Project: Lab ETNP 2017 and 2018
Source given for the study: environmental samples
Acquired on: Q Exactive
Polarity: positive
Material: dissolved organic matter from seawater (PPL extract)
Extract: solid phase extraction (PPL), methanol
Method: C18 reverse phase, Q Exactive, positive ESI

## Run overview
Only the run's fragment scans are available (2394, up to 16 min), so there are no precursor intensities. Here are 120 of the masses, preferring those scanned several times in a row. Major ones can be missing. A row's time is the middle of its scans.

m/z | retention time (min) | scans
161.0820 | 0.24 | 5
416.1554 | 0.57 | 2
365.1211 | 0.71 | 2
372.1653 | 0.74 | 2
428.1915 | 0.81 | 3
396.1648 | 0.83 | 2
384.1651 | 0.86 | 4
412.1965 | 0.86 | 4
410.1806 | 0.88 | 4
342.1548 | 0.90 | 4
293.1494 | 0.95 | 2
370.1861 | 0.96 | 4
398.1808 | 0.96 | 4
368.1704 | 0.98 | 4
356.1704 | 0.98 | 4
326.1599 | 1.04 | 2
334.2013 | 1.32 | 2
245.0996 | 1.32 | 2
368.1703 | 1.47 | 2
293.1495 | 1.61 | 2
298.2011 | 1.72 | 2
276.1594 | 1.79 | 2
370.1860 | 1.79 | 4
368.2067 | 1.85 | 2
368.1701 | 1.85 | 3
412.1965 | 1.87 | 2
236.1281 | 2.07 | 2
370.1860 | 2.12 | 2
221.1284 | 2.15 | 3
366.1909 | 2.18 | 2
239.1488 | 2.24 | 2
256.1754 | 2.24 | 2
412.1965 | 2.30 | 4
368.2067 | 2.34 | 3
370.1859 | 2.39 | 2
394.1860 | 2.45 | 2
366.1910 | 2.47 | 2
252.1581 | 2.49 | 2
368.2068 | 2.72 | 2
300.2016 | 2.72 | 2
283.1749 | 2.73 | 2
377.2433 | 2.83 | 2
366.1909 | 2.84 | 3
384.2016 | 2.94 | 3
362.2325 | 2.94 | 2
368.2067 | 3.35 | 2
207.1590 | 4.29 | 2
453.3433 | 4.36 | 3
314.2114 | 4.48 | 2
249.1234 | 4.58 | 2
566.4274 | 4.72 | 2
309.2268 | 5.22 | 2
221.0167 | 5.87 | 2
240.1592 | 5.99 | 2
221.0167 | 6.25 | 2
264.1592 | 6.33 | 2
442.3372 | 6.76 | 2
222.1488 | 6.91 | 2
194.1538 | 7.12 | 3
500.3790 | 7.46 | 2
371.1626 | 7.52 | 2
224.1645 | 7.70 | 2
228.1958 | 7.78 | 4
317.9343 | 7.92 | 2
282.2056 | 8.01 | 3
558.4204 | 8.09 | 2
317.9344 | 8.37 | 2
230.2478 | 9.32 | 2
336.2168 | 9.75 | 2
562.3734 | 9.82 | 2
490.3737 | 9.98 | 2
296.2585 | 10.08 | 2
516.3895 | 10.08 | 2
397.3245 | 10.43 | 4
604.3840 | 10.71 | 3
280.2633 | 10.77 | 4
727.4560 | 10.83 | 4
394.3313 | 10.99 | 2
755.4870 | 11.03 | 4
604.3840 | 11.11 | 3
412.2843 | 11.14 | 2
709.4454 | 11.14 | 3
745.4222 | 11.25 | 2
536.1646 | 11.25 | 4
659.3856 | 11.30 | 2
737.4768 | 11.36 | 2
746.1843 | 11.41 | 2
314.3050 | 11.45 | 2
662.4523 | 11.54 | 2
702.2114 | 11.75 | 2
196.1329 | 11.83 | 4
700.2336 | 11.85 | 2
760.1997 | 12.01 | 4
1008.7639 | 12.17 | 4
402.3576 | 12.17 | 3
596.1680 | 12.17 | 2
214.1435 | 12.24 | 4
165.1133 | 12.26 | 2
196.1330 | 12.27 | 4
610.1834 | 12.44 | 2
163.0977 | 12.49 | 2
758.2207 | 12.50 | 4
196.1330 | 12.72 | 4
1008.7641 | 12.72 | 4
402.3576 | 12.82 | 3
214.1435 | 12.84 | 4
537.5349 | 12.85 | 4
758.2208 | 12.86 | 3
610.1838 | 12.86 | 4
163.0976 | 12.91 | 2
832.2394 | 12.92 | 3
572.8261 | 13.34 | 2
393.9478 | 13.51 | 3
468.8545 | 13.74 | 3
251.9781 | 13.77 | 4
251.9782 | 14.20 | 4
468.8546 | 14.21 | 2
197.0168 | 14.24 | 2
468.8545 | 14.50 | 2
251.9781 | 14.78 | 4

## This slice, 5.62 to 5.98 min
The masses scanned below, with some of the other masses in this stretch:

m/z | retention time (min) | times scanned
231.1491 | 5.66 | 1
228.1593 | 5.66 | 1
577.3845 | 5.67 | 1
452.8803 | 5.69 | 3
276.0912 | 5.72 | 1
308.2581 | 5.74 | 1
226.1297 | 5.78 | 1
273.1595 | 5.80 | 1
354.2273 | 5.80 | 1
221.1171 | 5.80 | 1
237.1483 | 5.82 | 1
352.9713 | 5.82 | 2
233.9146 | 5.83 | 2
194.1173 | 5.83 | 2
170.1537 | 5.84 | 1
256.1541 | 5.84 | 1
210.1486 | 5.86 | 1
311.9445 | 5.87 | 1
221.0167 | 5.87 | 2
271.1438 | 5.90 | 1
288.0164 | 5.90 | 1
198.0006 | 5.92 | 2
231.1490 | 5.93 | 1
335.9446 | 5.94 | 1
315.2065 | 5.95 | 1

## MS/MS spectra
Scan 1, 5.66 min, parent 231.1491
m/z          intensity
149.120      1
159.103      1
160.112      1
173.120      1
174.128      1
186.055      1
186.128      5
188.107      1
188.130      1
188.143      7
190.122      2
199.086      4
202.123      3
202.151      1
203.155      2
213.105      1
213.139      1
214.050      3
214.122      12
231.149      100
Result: The ion is C14H19N2O+.
Candidates for C14H18N2O [M+H]+, with the chance of each:
  CCc1cc(C)c2c(c1)C1CNCC1NC2=O, p=0.17
  3a,4,4,6-tetramethyl-1,3-dihydroimidazo[1,2-a]indol-2-one, Cc1ccc2c(c1)C(C)(C)C1(C)NC(=O)CN21, p=0.04
  something else, p=0.79
Peak formulas, by exact mass:
  m/z 231.149 C14H19N2O+ precursor
  m/z 214.122 C14H16NO+ loss of NH3
  m/z 213.139 C14H17N2+ loss of H2O
  m/z 203.155 C13H19N2+ loss of CO
  m/z 202.123 C13H16NO+ loss of CH3N
  m/z 190.122 C12H16NO+ loss of C2H3N
  m/z 188.143 C13H18N+ loss of HNCO
  m/z 188.107 C12H14NO+ loss of C2H5N
  m/z 186.128 C13H16N+ loss of CH3NO
  m/z 174.128 C12H16N+ loss of C2H3NO
  m/z 160.112 C11H14N+ loss of C3H5NO

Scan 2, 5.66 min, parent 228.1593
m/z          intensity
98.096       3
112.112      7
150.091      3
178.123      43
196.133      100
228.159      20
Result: The ion is C12H22NO3+.
Peak formulas, by exact mass:
  m/z 228.159 C12H22NO3+ precursor
  m/z 196.133 C11H18NO2+ loss of CH4O
  m/z 178.123 C11H16NO+
  m/z 112.112 C7H14N+ loss of C5H8O3

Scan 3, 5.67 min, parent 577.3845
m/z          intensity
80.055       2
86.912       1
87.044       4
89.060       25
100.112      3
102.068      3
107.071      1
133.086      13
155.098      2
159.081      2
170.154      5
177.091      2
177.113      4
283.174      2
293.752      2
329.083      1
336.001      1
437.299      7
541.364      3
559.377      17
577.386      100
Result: Neutral losses: 2 H2O to 541.364. Small ions: 170.154 C10H20NO+, 133.086 C6H13O3+, 107.071 C4H11O3+, 100.112 C6H14N+, 89.060 C4H9O2+, 87.044 C4H7O2+. Commonly read as 133.086 (polyethylene glycol unit), 89.060 (polyethylene glycol unit), though other structures fit.

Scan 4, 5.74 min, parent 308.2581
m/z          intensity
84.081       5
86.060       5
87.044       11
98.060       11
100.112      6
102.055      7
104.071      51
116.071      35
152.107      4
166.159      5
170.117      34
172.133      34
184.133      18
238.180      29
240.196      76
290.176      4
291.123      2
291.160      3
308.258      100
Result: The ion is C19H34NO2+.
Peak formulas, by exact mass:
  m/z 308.258 C19H34NO2+ precursor
  m/z 240.196 C14H26NO2+ loss of C5H8
  m/z 238.180 C14H24NO2+ loss of C5H10
  m/z 184.133 C10H18NO2+ loss of C9H16
  m/z 172.133 C9H18NO2+ loss of C10H16
  m/z 170.117 C9H16NO2+ loss of C10H18
  m/z 166.159 C11H20N+ loss of C8H14O2
  m/z 152.107 C9H14NO+ loss of C10H20O
  m/z 116.071 C5H10NO2+ loss of C14H24
  m/z 104.071 C4H10NO2+
  m/z 102.055 C4H8NO2+
  m/z 100.112 C6H14N+
  m/z 98.060 C5H8NO+
  m/z 87.044 C4H7O2+
  m/z 86.060 C4H8NO+
  m/z 84.081 C5H10N+

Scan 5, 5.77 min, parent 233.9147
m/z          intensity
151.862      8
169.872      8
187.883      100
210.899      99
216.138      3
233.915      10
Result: Likely inorganic or metal-containing ion.

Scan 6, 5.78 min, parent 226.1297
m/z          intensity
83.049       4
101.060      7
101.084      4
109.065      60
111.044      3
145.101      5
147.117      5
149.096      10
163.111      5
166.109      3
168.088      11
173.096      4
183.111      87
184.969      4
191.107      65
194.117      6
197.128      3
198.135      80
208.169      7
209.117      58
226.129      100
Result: Neutral losses: CO to 198.135. Small ions: 168.088 C6H10N5O+, 149.096 C10H13O+, 147.117 C11H15+, 145.101 C11H13+.

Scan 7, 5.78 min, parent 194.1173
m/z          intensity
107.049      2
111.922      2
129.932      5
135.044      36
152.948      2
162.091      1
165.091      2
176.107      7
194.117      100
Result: The ion is C11H16NO2+.
Peak formulas, by exact mass:
  m/z 194.117 C11H16NO2+ precursor
  m/z 176.107 C11H14NO+ loss of H2O
  m/z 165.091 C10H13O2+ loss of CH3N
  m/z 135.044 C8H7O2+ loss of C3H9N
  m/z 107.049 C7H7O+ loss of C4H9NO

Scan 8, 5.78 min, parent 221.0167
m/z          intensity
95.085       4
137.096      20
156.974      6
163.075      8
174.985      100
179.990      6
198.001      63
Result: Likely inorganic or metal-containing ion.

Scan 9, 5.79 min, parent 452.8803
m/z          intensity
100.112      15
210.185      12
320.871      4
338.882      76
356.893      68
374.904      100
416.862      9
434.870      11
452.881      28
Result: Likely inorganic or metal-containing ion.

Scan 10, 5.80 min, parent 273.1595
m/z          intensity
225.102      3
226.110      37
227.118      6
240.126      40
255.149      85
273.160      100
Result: Ion C16H21N2O2+, likely [M+H]+ of C16H20N2O2; structure open.
Peak formulas, by exact mass:
  m/z 273.160 C16H21N2O2+ precursor
  m/z 255.149 C16H19N2O+ loss of H2O
  m/z 240.126 C15H16N2O+•
  m/z 227.118 C14H15N2O+ loss of C2H6O
  m/z 226.110 C14H14N2O+•

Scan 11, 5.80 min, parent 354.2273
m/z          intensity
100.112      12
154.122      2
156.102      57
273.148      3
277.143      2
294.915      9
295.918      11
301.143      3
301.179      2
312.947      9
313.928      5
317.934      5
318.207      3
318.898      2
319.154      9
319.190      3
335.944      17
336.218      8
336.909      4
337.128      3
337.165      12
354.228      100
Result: Ion C19H32NO5+, likely [M+H]+ of C19H31NO5; structure open.
Peak formulas, by exact mass:
  m/z 354.228 C19H32NO5+ precursor
  m/z 336.218 C19H30NO4+ loss of H2O
  m/z 319.190 C19H27O4+ loss of H2O + NH3
  m/z 318.207 C19H28NO3+ loss of 2 H2O
  m/z 301.179 C19H25O3+ loss of 2 H2O + NH3
  m/z 273.148 C17H21O3+
  m/z 156.102 C8H14NO2+ loss of C11H18O3
  m/z 154.122 C9H16NO+
  m/z 100.112 C6H14N+

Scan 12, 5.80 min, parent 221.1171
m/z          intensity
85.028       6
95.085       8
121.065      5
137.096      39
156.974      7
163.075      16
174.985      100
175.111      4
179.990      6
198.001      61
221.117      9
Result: Ion formula probably C13H17O3+. Some main peaks are unassigned, so the spectrum may be mixed.

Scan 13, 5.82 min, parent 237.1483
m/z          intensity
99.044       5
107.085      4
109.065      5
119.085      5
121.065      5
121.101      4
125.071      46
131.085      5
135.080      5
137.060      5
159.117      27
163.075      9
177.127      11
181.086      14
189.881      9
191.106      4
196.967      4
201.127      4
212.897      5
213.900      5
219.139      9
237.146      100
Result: Neutral losses: H2O to 219.139, C4H8 to 181.086, C2H4O2 to 177.127. Small ions: 159.117 C12H15+, 137.060 C8H9O2+, 135.080 C9H11O+, 131.085 C10H11+, 121.101 C9H13+, 121.065 C8H9O+, 119.085 C9H11+, 109.065 C7H9O+, 107.085 C8H11+, 99.044 C5H7O2+.

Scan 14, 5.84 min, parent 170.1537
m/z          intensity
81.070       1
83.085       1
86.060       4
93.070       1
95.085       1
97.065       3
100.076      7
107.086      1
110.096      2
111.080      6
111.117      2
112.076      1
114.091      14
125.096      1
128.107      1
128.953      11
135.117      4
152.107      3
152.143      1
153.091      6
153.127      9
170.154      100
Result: The ion is C10H20NO+.
Peak formulas, by exact mass:
  m/z 170.154 C10H20NO+ precursor
  m/z 153.127 C10H17O+ loss of NH3
  m/z 152.143 C10H18N+ loss of H2O
  m/z 135.117 C10H15+ loss of H2O + NH3
  m/z 128.107 C7H14NO+ loss of C3H6
  m/z 125.096 C8H13O+ loss of C2H7N
  m/z 114.091 C6H12NO+ loss of C4H8
  m/z 112.076 C6H10NO+ loss of C4H10
  m/z 111.117 C8H15+ loss of C2H5NO
  m/z 111.080 C7H11O+ loss of C3H9N
  m/z 110.096 C7H12N+ loss of C3H8O
  m/z 107.086 C8H11+
  m/z 100.076 C5H10NO+ loss of C5H10
  m/z 97.065 C6H9O+ loss of C4H11N
  m/z 95.085 C7H11+ loss of C3H9NO
  m/z 93.070 C7H9+
  m/z 86.060 C4H8NO+ loss of C6H12
  m/z 83.085 C6H11+ loss of C4H9NO
  m/z 81.070 C6H9+ loss of C4H11NO

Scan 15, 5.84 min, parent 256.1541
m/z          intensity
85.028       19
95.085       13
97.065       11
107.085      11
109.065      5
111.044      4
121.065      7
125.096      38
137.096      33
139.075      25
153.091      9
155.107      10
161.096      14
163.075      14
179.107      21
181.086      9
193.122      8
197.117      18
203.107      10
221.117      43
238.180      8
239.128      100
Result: The ion is C13H22NO4+.
Peak formulas, by exact mass:
  m/z 239.128 C13H19O4+ loss of NH3
  m/z 221.117 C13H17O3+ loss of H2O + NH3
  m/z 203.107 C13H15O2+ loss of 2 H2O + NH3
  m/z 197.117 C11H17O3+ loss of C2H5NO
  m/z 193.122 C12H17O2+ loss of CH5NO2
  m/z 181.086 C10H13O3+ loss of C3H9NO
  m/z 179.107 C11H15O2+ loss of C2H7NO2
  m/z 163.075 C10H11O2+
  m/z 161.096 C11H13O+
  m/z 155.107 C9H15O2+ loss of C4H7NO2
  m/z 153.091 C9H13O2+ loss of C4H9NO2
  m/z 139.075 C8H11O2+ loss of C5H11NO2
  m/z 137.096 C9H13O+ loss of C4H9NO3
  m/z 125.096 C8H13O+ loss of C5H9NO3
  m/z 121.065 C8H9O+ loss of C5H13NO3
  m/z 111.044 C6H7O2+ loss of C7H15NO2
  m/z 109.065 C7H9O+ loss of C6H13NO3
  m/z 107.085 C8H11+ loss of C5H11NO4
  m/z 97.065 C6H9O+ loss of C7H13NO3
  m/z 95.085 C7H11+ loss of C6H11NO4
  m/z 85.028 C4H5O2+ loss of C9H17NO2

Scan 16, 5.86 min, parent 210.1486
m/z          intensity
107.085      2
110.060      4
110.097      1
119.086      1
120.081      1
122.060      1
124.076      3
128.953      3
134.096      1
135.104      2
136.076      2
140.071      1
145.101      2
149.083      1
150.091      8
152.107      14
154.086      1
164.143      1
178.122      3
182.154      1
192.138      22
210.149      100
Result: Ion C12H20NO2+, likely [M+H]+ of C12H19NO2; structure open.
Peak formulas, by exact mass:
  m/z 210.149 C12H20NO2+ precursor
  m/z 192.138 C12H18NO+ loss of H2O
  m/z 182.154 C11H20NO+ loss of CO
  m/z 178.122 C11H16NO+ loss of CH4O
  m/z 164.143 C11H18N+ loss of CH2O2
  m/z 154.086 C8H12NO2+ loss of C4H8
  m/z 152.107 C9H14NO+ loss of C3H6O
  m/z 150.091 C9H12NO+ loss of C3H8O
  m/z 145.101 C11H13+
  m/z 136.076 C8H10NO+ loss of C4H10O
  m/z 134.096 C9H12N+ loss of C3H8O2
  m/z 124.076 C7H10NO+ loss of C5H10O
  m/z 122.060 C7H8NO+ loss of C5H12O
  m/z 119.086 C9H11+ loss of C3H9NO2
  m/z 110.060 C6H8NO+ loss of C6H12O
  m/z 107.085 C8H11+ loss of C4H9NO2

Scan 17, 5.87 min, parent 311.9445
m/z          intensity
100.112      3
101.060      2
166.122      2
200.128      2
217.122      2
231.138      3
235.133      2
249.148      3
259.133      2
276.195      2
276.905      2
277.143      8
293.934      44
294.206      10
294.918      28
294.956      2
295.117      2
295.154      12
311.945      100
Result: Likely inorganic or metal-containing ion.

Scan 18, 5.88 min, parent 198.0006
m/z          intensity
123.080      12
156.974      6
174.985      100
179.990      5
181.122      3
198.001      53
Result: Likely metal adduct ion.

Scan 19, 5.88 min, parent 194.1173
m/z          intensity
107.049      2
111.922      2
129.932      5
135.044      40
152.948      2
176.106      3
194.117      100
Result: The ion is C11H16NO2+.
Peak formulas, by exact mass:
  m/z 194.117 C11H16NO2+ precursor
  m/z 176.106 C11H14NO+ loss of H2O
  m/z 135.044 C8H7O2+ loss of C3H9N
  m/z 107.049 C7H7O+ loss of C4H9NO

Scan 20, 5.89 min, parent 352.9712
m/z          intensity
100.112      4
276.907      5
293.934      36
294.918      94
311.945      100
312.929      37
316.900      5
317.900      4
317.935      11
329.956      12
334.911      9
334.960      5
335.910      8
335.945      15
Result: Likely inorganic or metal-containing ion.

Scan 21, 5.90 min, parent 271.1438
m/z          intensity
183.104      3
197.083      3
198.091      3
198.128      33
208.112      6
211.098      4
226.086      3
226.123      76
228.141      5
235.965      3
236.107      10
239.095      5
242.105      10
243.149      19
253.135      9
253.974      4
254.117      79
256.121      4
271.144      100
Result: Ion C16H19N2O2+, likely [M+H]+ of C16H18N2O2; structure open.
Peak formulas, by exact mass:
  m/z 271.144 C16H19N2O2+ precursor
  m/z 254.117 C16H16NO2+ loss of NH3
  m/z 243.149 C15H19N2O+ loss of CO
  m/z 242.105 C14H14N2O2+•
  m/z 236.107 C16H14NO+ loss of H2O + NH3
  m/z 226.123 C15H16NO+ loss of CH3NO
  m/z 208.112 C15H14N+ loss of CH5NO2
  m/z 198.128 C14H16N+ loss of C2H3NO2

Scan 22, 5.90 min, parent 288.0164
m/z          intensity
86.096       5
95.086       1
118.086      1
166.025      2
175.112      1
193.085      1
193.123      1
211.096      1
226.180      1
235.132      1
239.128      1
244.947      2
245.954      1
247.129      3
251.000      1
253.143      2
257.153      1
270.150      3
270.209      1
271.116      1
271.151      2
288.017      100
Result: Small ions: 86.096 C5H12N+. Commonly read as 86.096 (leucine or isoleucine immonium), though other structures fit.

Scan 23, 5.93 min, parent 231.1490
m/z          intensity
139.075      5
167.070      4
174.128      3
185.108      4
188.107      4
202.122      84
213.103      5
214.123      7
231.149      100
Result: Ion C14H19N2O+, likely [M+H]+ of C14H18N2O; structure open.
Peak formulas, by exact mass:
  m/z 231.149 C14H19N2O+ precursor
  m/z 214.123 C14H16NO+ loss of NH3
  m/z 202.122 C13H16NO+ loss of CH3N
  m/z 188.107 C12H14NO+ loss of C2H5N
  m/z 185.108 C12H13N2+ loss of C2H6O
  m/z 174.128 C12H16N+ loss of C2H3NO

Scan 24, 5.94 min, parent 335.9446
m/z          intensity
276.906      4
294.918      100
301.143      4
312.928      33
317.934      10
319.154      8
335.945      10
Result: Likely inorganic or metal-containing ion.

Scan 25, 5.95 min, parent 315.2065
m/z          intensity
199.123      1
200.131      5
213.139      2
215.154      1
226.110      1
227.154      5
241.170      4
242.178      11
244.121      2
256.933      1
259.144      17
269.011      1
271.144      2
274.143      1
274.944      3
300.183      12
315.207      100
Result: The ion is C19H27N2O2+.
Peak formulas, by exact mass:
  m/z 315.207 C19H27N2O2+ precursor
  m/z 300.183 C18H24N2O2+•
  m/z 271.144 C16H19N2O2+ loss of C3H8
  m/z 259.144 C15H19N2O2+ loss of C4H8
  m/z 242.178 C16H22N2+•
  m/z 241.170 C16H21N2+ loss of C3H6O2
  m/z 227.154 C15H19N2+ loss of C4H8O2
  m/z 215.154 C14H19N2+ loss of C5H8O2
  m/z 213.139 C14H17N2+ loss of C5H10O2
  m/z 200.131 C13H16N2+•

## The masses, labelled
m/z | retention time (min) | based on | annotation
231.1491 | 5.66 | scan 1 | C14H19N2O+
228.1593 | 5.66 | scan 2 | C12H22NO3+
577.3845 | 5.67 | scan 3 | unknown
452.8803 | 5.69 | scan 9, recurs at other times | probably an inorganic or metal-containing ion (perhaps background, or a peak's tail)
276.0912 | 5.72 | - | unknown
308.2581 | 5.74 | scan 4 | C19H34NO2+
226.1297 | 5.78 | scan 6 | unknown
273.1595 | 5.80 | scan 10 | probably C16H20N2O2 [M+H]+
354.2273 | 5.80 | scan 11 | probably C19H31NO5 [M+H]+
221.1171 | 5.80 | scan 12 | tentatively C13H17O3+ (the spectrum may be mixed)
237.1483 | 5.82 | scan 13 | unknown
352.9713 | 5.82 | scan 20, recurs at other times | probably an inorganic or metal-containing ion (perhaps background, or a peak's tail)
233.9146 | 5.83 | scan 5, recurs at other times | probably an inorganic or metal-containing ion (perhaps background, or a peak's tail)
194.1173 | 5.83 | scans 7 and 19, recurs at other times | C11H16NO2+ (perhaps background, or a peak's tail)
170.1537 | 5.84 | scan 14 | C10H20NO+
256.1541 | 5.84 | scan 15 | C13H22NO4+
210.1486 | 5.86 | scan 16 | probably C12H19NO2 [M+H]+
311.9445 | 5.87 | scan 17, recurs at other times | probably an inorganic or metal-containing ion (perhaps background, or a peak's tail)
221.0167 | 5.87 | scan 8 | probably an inorganic or metal-containing ion
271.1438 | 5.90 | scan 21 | probably C16H18N2O2 [M+H]+
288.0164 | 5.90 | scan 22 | unknown
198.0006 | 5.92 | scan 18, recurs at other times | probably a metal adduct ion (perhaps background, or a peak's tail)
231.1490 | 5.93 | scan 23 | probably C14H18N2O [M+H]+
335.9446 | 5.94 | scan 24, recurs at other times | probably an inorganic or metal-containing ion (perhaps background, or a peak's tail)
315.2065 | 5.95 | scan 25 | C19H27N2O2+